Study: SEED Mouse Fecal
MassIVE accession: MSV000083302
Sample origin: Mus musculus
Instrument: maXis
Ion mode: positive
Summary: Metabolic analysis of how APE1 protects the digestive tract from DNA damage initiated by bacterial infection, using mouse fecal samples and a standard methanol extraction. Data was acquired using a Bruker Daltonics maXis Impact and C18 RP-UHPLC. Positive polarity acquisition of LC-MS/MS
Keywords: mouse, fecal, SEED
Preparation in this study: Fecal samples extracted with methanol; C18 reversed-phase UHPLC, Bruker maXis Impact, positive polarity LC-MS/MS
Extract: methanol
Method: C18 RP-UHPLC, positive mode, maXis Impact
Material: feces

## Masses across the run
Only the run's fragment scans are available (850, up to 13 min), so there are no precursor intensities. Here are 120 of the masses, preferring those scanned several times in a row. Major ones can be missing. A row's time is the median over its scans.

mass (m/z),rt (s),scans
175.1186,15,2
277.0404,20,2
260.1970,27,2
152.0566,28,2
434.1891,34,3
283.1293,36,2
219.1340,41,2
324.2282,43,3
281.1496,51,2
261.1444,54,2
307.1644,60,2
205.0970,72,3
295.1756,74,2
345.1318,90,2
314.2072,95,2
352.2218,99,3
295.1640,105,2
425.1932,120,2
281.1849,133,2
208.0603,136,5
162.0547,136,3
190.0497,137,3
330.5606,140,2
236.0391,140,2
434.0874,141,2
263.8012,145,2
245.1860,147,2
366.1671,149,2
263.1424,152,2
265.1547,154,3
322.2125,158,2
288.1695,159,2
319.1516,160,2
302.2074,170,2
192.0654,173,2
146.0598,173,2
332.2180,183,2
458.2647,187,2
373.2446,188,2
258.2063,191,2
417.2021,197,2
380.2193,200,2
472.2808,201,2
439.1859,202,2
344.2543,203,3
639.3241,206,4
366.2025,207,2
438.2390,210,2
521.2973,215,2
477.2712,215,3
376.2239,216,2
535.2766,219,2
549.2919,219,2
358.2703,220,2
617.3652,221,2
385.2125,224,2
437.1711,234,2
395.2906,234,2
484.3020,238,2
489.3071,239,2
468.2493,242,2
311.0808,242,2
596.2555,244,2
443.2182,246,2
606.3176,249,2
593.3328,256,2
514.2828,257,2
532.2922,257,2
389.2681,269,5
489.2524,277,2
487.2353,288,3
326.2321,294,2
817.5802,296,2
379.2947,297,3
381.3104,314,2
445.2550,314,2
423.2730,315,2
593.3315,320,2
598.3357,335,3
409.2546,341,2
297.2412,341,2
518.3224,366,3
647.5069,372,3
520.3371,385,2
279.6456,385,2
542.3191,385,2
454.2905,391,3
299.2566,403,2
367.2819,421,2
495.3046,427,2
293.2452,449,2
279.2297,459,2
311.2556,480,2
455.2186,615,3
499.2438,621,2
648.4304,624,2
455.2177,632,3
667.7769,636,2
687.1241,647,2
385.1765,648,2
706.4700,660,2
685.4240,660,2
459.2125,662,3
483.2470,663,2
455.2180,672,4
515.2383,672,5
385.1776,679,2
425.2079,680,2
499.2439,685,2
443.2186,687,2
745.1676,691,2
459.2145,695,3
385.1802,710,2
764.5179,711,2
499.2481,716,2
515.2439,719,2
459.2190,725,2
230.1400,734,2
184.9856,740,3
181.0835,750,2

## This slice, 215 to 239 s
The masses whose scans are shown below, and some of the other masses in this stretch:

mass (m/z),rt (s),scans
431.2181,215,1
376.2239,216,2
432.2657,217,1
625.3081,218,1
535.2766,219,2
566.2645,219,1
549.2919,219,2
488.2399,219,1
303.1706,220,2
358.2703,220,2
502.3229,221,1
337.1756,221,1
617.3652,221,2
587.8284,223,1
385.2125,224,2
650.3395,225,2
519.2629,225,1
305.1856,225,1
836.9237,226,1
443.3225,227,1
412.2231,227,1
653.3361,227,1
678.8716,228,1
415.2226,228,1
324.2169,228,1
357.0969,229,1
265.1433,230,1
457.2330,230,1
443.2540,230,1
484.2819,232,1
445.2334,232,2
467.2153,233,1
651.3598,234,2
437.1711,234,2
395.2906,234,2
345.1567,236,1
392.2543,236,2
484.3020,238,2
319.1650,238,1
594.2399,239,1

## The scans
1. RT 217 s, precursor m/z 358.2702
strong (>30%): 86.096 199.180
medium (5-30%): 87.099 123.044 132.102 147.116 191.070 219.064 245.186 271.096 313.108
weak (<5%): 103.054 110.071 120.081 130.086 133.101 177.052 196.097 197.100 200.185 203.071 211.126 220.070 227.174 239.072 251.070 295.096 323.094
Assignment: C18H36N3O4+; most likely C18H35N3O4 as [M+H]+. No structure assigned. This scan alone may not settle the call.
Fragment ions: 245.186 C12H25N2O3+; 227.174 C12H23N2O2+; 199.180 C11H23N2O+; 191.070 C11H11O3+; 147.116 C11H15+; 132.102 C6H14NO2+; 123.044 C7H7O2+; 110.071 C5H8N3+; 86.096 C5H12N+
Ranked candidates for C18H35N3O4 [M+H]+: Leu-leu-leu, CC(C)CC(N)C(=O)NC(CC(C)C)C(=O)NC(CC(C)C)C(=O)O (12%); Leu-Leu-Ile, CCC(C)C(NC(=O)C(CC(C)C)NC(=O)C(N)CC(C)C)C(=O)O (3%); Ile-Ile-Ile, CCC(C)C(N)C(=O)NC(C(=O)NC(C(=O)O)C(C)CC)C(C)CC (3%); none of these (82%)

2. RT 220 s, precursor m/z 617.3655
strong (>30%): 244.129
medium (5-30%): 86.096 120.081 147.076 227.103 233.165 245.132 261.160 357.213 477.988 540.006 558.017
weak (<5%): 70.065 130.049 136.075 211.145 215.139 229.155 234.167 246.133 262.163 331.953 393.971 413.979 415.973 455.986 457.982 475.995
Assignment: C31H49N6O7+; most likely C31H48N6O7 as [M+H]+. No structure assigned. Class: Polypeptides.
Fragment ions: 261.160 C15H21N2O2+; 244.129 C10H18N3O4+; 233.165 C14H21N2O+; 147.076 C5H11N2O3+; 130.049 C5H8NO3+; 86.096 C5H12N+

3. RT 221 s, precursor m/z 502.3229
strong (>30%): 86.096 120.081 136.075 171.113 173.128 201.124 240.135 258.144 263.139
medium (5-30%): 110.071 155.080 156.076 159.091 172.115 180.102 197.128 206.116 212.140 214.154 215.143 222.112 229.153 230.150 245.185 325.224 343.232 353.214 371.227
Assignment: Best ion formula, uncertain: C23H44N5O7+.
Fragment ions: 371.227 C17H31N4O5+; 343.232 C16H31N4O4+; 263.139 C14H19N2O3+; 258.144 C11H20N3O4+; 245.185 C12H25N2O3+; 240.135 C11H18N3O3+; 230.150 C10H20N3O3+; 229.153 C11H21N2O3+; 222.112 C12H16NO3+; 215.143 C15H19O+; 214.154 C10H20N3O2+; 206.116 C12H16NO2+; 201.124 C9H17N2O3+; 197.128 C10H17N2O2+; 180.102 C10H14NO2+; 173.128 C8H17N2O2+; 171.113 C8H15N2O2+; 159.091 C10H11N2+; 156.076 C6H10N3O2+; 155.080 C7H11N2O2+; 136.075 C8H10NO+; 110.071 C5H8N3+; 86.096 C5H12N+

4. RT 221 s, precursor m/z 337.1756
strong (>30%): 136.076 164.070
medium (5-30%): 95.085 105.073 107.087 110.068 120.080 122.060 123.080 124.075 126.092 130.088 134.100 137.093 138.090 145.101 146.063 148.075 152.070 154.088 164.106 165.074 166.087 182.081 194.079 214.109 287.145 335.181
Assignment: By mass alone: 145.101 C11H13+, 95.085 C7H11+. No confident formula. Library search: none.

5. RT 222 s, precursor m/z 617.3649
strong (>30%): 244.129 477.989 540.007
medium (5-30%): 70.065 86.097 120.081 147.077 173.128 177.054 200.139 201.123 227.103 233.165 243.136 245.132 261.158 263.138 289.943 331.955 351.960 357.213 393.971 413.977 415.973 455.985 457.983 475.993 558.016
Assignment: C31H49N6O7+; most likely C31H48N6O7 as [M+H]+. No structure assigned. Much of the strong signal is not assigned to this ion.

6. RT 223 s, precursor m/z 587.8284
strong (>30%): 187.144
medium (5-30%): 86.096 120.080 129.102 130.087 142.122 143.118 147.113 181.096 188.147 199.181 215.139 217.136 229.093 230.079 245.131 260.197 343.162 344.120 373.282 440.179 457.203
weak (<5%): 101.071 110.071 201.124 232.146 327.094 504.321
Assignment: By mass alone: 130.087 C6H12NO2+, 86.096 C5H12N+. No confident formula. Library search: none.

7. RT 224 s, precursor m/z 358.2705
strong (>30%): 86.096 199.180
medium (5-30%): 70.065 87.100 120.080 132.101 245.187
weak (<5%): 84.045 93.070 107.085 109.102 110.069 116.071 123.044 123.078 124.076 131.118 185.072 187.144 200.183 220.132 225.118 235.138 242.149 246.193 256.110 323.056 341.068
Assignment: C18H36N3O4+; most likely C18H35N3O4 as [M+H]+. No structure assigned.
Fragment ions: 199.180 C11H23N2O+; 132.101 C6H14NO2+; 86.096 C5H12N+; 84.045 C4H6NO+; 70.065 C4H8N+
Ranked candidates for C18H35N3O4 [M+H]+: Leu-leu-leu, CC(C)CC(N)C(=O)NC(CC(C)C)C(=O)NC(CC(C)C)C(=O)O (15%); Ile-Ile-Ile, CCC(C)C(N)C(=O)NC(C(=O)NC(C(=O)O)C(C)CC)C(C)CC (4%); none of these (81%)

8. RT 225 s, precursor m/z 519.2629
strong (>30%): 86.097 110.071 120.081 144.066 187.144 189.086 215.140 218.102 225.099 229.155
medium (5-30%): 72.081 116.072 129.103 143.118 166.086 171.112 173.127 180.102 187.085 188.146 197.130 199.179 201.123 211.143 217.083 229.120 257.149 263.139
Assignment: By mass alone: 129.103 C6H13N2O+, 116.072 C5H10NO2+, 86.097 C5H12N+, 72.081 C4H10N+. Commonly read as 86.097 (leucine or isoleucine immonium), though other structures fit. No confident formula. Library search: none.

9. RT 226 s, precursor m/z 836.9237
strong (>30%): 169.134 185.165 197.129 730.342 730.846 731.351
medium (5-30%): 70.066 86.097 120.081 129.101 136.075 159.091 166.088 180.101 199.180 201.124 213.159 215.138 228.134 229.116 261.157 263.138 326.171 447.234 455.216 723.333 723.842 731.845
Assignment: By mass alone: 86.097 C5H12N+, 70.066 C4H8N+. Commonly read as 86.097 (leucine or isoleucine immonium), though other structures fit. No confident formula. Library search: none.

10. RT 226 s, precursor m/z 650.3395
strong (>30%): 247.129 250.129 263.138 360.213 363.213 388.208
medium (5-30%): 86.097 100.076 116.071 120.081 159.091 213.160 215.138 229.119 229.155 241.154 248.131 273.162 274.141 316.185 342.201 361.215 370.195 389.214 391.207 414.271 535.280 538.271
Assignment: C31H48N5O10+; most likely C31H47N5O10 as [M+H]+. No structure assigned. Class: Carboxylic acids and derivatives.
Fragment ions: 538.271 C26H40N3O9+; 342.201 C16H28N3O5+; 316.185 C14H26N3O5+; 273.162 C21H21+; 263.138 C14H19N2O3+; 247.129 C10H19N2O5+; 241.154 C12H21N2O3+; 229.155 C11H21N2O3+; 229.119 C10H17N2O4+; 215.138 C10H19N2O3+; 213.160 C11H21N2O2+; 159.091 C10H11N2+; 116.071 C5H10NO2+; 100.076 C5H10NO+; 86.097 C5H12N+

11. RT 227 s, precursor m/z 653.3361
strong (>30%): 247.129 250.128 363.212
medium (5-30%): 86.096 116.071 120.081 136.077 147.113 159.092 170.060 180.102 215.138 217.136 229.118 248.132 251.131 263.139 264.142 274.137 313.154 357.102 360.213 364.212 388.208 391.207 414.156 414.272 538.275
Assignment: By mass alone: 116.071 C5H10NO2+, 86.096 C5H12N+. No confident formula. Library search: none.

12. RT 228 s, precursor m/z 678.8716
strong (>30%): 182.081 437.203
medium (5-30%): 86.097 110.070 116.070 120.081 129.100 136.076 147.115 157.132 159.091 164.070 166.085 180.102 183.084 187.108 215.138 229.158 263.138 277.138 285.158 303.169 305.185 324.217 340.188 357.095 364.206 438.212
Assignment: By mass alone: 116.070 C5H10NO2+, 86.097 C5H12N+. Commonly read as 86.097 (leucine or isoleucine immonium), though other structures fit. No confident formula. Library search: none.

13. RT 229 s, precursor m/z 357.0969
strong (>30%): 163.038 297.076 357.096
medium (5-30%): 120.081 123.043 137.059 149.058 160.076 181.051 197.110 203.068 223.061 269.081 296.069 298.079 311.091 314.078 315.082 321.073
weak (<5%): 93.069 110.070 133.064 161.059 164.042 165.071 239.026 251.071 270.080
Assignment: Ion formula C19H17O7+; adduct and structure open.
Fragment ions: 357.096 C19H17O7+ (precursor); 321.073 C19H13O5+; 311.091 C18H15O5+; 297.076 C17H13O5+; 269.081 C16H13O4+; 251.071 C16H11O3+; 223.061 C11H11O5+; 203.068 C12H11O3+; 165.071 C13H9+; 163.038 C9H7O3+; 161.059 C10H9O2+; 149.058 C9H9O2+; 137.059 C8H9O2+; 123.043 C7H7O2+; 93.069 C7H9+

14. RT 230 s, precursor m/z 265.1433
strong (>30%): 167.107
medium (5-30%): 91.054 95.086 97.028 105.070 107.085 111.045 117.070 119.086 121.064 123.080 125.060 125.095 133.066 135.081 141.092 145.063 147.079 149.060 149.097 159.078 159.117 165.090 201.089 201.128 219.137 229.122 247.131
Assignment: Ion formula C15H21O4+; adduct and structure open.
Fragment ions: 247.131 C15H19O3+; 229.122 C15H17O2+; 219.137 C14H19O2+; 201.128 C14H17O+; 201.089 C13H13O2+; 167.107 C10H15O2+; 165.090 C10H13O2+; 159.117 C12H15+; 149.097 C10H13O+; 149.060 C9H9O2+; 147.079 C10H11O+; 145.063 C10H9O+; 141.092 C8H13O2+; 135.081 C9H11O+; 133.066 C9H9O+; 125.095 C8H13O+; 125.060 C7H9O2+; 123.080 C8H11O+; 121.064 C8H9O+; 119.086 C9H11+; 117.070 C9H9+; 111.045 C6H7O2+; 107.085 C8H11+; 105.070 C8H9+; 97.028 C5H5O2+; 95.086 C7H11+; 91.054 C7H7+

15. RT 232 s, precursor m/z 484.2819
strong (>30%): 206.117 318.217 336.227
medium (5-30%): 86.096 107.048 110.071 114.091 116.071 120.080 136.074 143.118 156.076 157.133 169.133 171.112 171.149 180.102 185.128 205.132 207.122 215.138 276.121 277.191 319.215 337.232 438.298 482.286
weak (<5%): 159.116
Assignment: Tentatively CC(=O)NCCCCN(CCCNC(=O)CCc1ccc(O)cc1)C(=O)CCc1ccc(O)cc1 (C27H37N3O5, [M+H]+). This scan alone may not settle the call.
Fragment ions: 336.227 C18H30N3O3+; 319.215 C22H27N2+; 318.217 C18H28N3O2+; 277.191 C16H25N2O2+; 276.121 C15H18NO4+; 215.138 C10H19N2O3+; 206.117 C12H16NO2+; 205.132 C12H17N2O+; 185.128 C9H17N2O2+; 180.102 C10H14NO2+; 171.149 C9H19N2O+; 171.112 C8H15N2O2+; 169.133 C9H17N2O+; 159.116 C12H15+; 157.133 C8H17N2O+; 156.076 C6H10N3O2+; 143.118 C7H15N2O+; 136.074 C8H10NO+; 116.071 C5H10NO2+; 114.091 C6H12NO+; 110.071 C5H8N3+; 107.048 C7H7O+; 86.096 C5H12N+
Ranked candidates for C27H37N3O5 [M+H]+: CC(=O)NCCCCN(CCCNC(=O)CCc1ccc(O)cc1)C(=O)CCc1ccc(O)cc1 (58%); none of these (42%)

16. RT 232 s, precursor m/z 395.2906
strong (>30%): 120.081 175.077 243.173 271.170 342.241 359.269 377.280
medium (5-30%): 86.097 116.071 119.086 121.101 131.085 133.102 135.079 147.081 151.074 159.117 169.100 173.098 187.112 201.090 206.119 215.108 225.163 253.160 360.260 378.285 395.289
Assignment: C22H39N2O4+; most likely C22H38N2O4 as [M+H]+. No structure assigned.
Fragment ions: 395.289 C22H39N2O4+ (precursor); 377.280 C22H37N2O3+; 359.269 C22H35N2O2+; 342.241 C22H32NO2+; 201.090 C13H13O2+; 187.112 C13H15O+; 169.100 C13H13+; 159.117 C12H15+; 151.074 C9H11O2+; 147.081 C10H11O+; 135.079 C9H11O+; 131.085 C10H11+; 121.101 C9H13+; 119.086 C9H11+; 116.071 C5H10NO2+; 86.097 C5H12N+
Ranked candidates for C22H38N2O4 [M+H]+: CCCCCC(O)C=CC1C(O)CC(=O)C1CC=CCC(=O)NCCCCN (in silico) (10%); none of these (90%)

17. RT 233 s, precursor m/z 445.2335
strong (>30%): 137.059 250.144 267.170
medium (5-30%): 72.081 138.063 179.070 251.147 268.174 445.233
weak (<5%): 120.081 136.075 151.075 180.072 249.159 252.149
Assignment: Tentatively JBIR-94, COc1cc(CCC(=O)NCCCCNC(=O)CCc2ccc(O)c(OC)c2)ccc1O (C24H32N2O6, [M+H]+). Class: Phenols.
Fragment ions: 445.233 C24H33N2O6+ (precursor); 267.170 C14H23N2O3+; 250.144 C14H20NO3+; 179.070 C10H11O3+; 137.059 C8H9O2+; 72.081 C4H10N+
Ranked candidates for C24H32N2O6 [M+H]+: JBIR-94, COc1cc(CCC(=O)NCCCCNC(=O)CCc2ccc(O)c(OC)c2)ccc1O (67%); none of these (33%)

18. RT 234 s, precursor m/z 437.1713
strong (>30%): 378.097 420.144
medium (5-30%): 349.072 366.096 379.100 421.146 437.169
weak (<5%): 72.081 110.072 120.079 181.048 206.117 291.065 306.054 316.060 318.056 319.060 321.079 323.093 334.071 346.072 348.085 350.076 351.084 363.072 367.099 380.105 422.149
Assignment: Neutral losses: NH3 to 420.144, C3H9N to 378.097. Ranked ion formulas (unconfirmed): C24H25N2O6+, score 0.42. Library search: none.

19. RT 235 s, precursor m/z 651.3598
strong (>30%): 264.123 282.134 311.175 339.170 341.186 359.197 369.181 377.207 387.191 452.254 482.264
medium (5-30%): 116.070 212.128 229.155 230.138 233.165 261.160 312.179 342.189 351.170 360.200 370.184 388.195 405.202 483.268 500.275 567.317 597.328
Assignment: C32H51N4O10+; most likely C32H50N4O10 as [M+H]+. No structure assigned. Class: Carboxylic acids and derivatives. This scan alone may not settle the call.
Fragment ions: 597.328 C32H45N4O7+; 500.275 C27H38N3O6+; 405.202 C21H29N2O6+; 387.191 C21H27N2O5+; 377.207 C20H29N2O5+; 369.181 C21H25N2O4+; 359.197 C20H27N2O4+; 282.134 C14H20NO5+; 264.123 C14H18NO4+; 261.160 C15H21N2O2+; 233.165 C14H21N2O+; 230.138 C11H20NO4+; 229.155 C11H21N2O3+; 212.128 C11H18NO3+; 116.070 C5H10NO2+
Ranked candidates for C32H50N4O10 [M+H]+: CC(C)CC(NC(=O)C(Cc1ccccc1)NCC(=O)C(O)C(O)C(O)CO)C(=O)NC(CC(C)C)C(=O)N1CCCC1C(=O)O (in silico) (14%); none of these (86%)

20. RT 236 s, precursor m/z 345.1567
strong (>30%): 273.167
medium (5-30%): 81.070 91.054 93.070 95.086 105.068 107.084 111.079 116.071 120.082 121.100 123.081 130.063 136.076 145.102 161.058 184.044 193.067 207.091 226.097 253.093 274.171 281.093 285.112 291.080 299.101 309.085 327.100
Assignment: By mass alone: 116.071 C5H10NO2+, 95.086 C7H11+, 93.070 C7H9+, 91.054 C7H7+, 81.070 C6H9+. No confident formula. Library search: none.

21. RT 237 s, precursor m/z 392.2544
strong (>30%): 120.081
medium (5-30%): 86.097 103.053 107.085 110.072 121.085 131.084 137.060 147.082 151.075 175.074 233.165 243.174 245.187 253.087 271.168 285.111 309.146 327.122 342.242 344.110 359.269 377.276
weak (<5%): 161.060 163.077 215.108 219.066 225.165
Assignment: C21H34N3O4+; most likely C21H33N3O4 as [M+H]+. No structure assigned.
Fragment ions: 271.168 C18H23O2+; 243.174 C17H23O+; 233.165 C14H21N2O+; 225.165 C17H21+; 219.066 C12H11O4+; 215.108 C14H15O2+; 175.074 C11H11O2+; 161.060 C10H9O2+; 151.075 C9H11O2+; 137.060 C8H9O2+; 131.084 C10H11+; 107.085 C8H11+; 103.053 C8H7+; 86.097 C5H12N+
Ranked candidates for C21H33N3O4 [M+H]+: Phe-Ile-Ile, CCC(C)C(NC(=O)C(NC(=O)C(N)Cc1ccccc1)C(C)CC)C(=O)O (15%); Phe-Ile-Leu, CCC(C)C(NC(=O)C(N)Cc1ccccc1)C(=O)NC(CC(C)C)C(=O)O (13%); Leu-Phe-Leu, CC(C)CC(N)C(=O)NC(Cc1ccccc1)C(=O)NC(CC(C)C)C(=O)O (12%); Phe-Leu-Leu, CC(C)CC(NC(=O)C(CC(C)C)NC(=O)C(N)Cc1ccccc1)C(=O)O (7%); Phe-Leu-Ile, CCC(C)C(NC(=O)C(CC(C)C)NC(=O)C(N)Cc1ccccc1)C(=O)O (6%); none of these (47%)

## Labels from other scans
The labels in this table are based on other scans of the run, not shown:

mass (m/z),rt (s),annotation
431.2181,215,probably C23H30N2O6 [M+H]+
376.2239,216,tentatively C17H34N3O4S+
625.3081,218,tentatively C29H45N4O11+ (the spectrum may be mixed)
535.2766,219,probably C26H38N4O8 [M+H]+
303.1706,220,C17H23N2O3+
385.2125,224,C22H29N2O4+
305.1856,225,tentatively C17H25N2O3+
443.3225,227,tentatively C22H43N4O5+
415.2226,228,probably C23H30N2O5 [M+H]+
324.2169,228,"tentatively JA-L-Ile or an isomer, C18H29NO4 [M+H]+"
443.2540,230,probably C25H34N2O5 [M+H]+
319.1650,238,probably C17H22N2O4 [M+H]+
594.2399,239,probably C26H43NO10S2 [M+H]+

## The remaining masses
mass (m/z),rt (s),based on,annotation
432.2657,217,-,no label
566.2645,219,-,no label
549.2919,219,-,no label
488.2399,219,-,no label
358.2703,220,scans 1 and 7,probably C18H35N3O4 [M+H]+
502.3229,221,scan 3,tentatively C23H44N5O7+
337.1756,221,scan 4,no label
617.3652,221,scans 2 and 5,probably C31H48N6O7 [M+H]+
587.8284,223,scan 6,no label
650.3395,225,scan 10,probably C31H47N5O10 [M+H]+
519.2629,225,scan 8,no label
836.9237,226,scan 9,no label
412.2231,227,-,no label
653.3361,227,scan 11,no label
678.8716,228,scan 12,no label
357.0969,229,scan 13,C19H17O7+
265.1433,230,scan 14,C15H21O4+
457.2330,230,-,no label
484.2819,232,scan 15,"tentatively CC(=O)NCCCCN(CCCNC(=O)CCc1ccc(O)cc1)C(=O)CCc1ccc(O)cc1, C27H37N3O5 [M+H]+"
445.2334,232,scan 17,"tentatively JBIR-94, C24H32N2O6 [M+H]+"
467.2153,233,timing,probably [M+Na]+ of the molecule that gives 445.2334 (tentatively JBIR-94)
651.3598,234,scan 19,probably C32H50N4O10 [M+H]+
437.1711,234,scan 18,no label
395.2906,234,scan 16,probably C22H38N2O4 [M+H]+
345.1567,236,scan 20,no label
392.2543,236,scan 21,probably C21H33N3O4 [M+H]+
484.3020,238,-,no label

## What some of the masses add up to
- At 232 s, 2 masses probably come from one molecule, tentatively JBIR-94 (C24H32N2O6): 445.2334 [M+H]+ and 467.2153 [M+Na]+.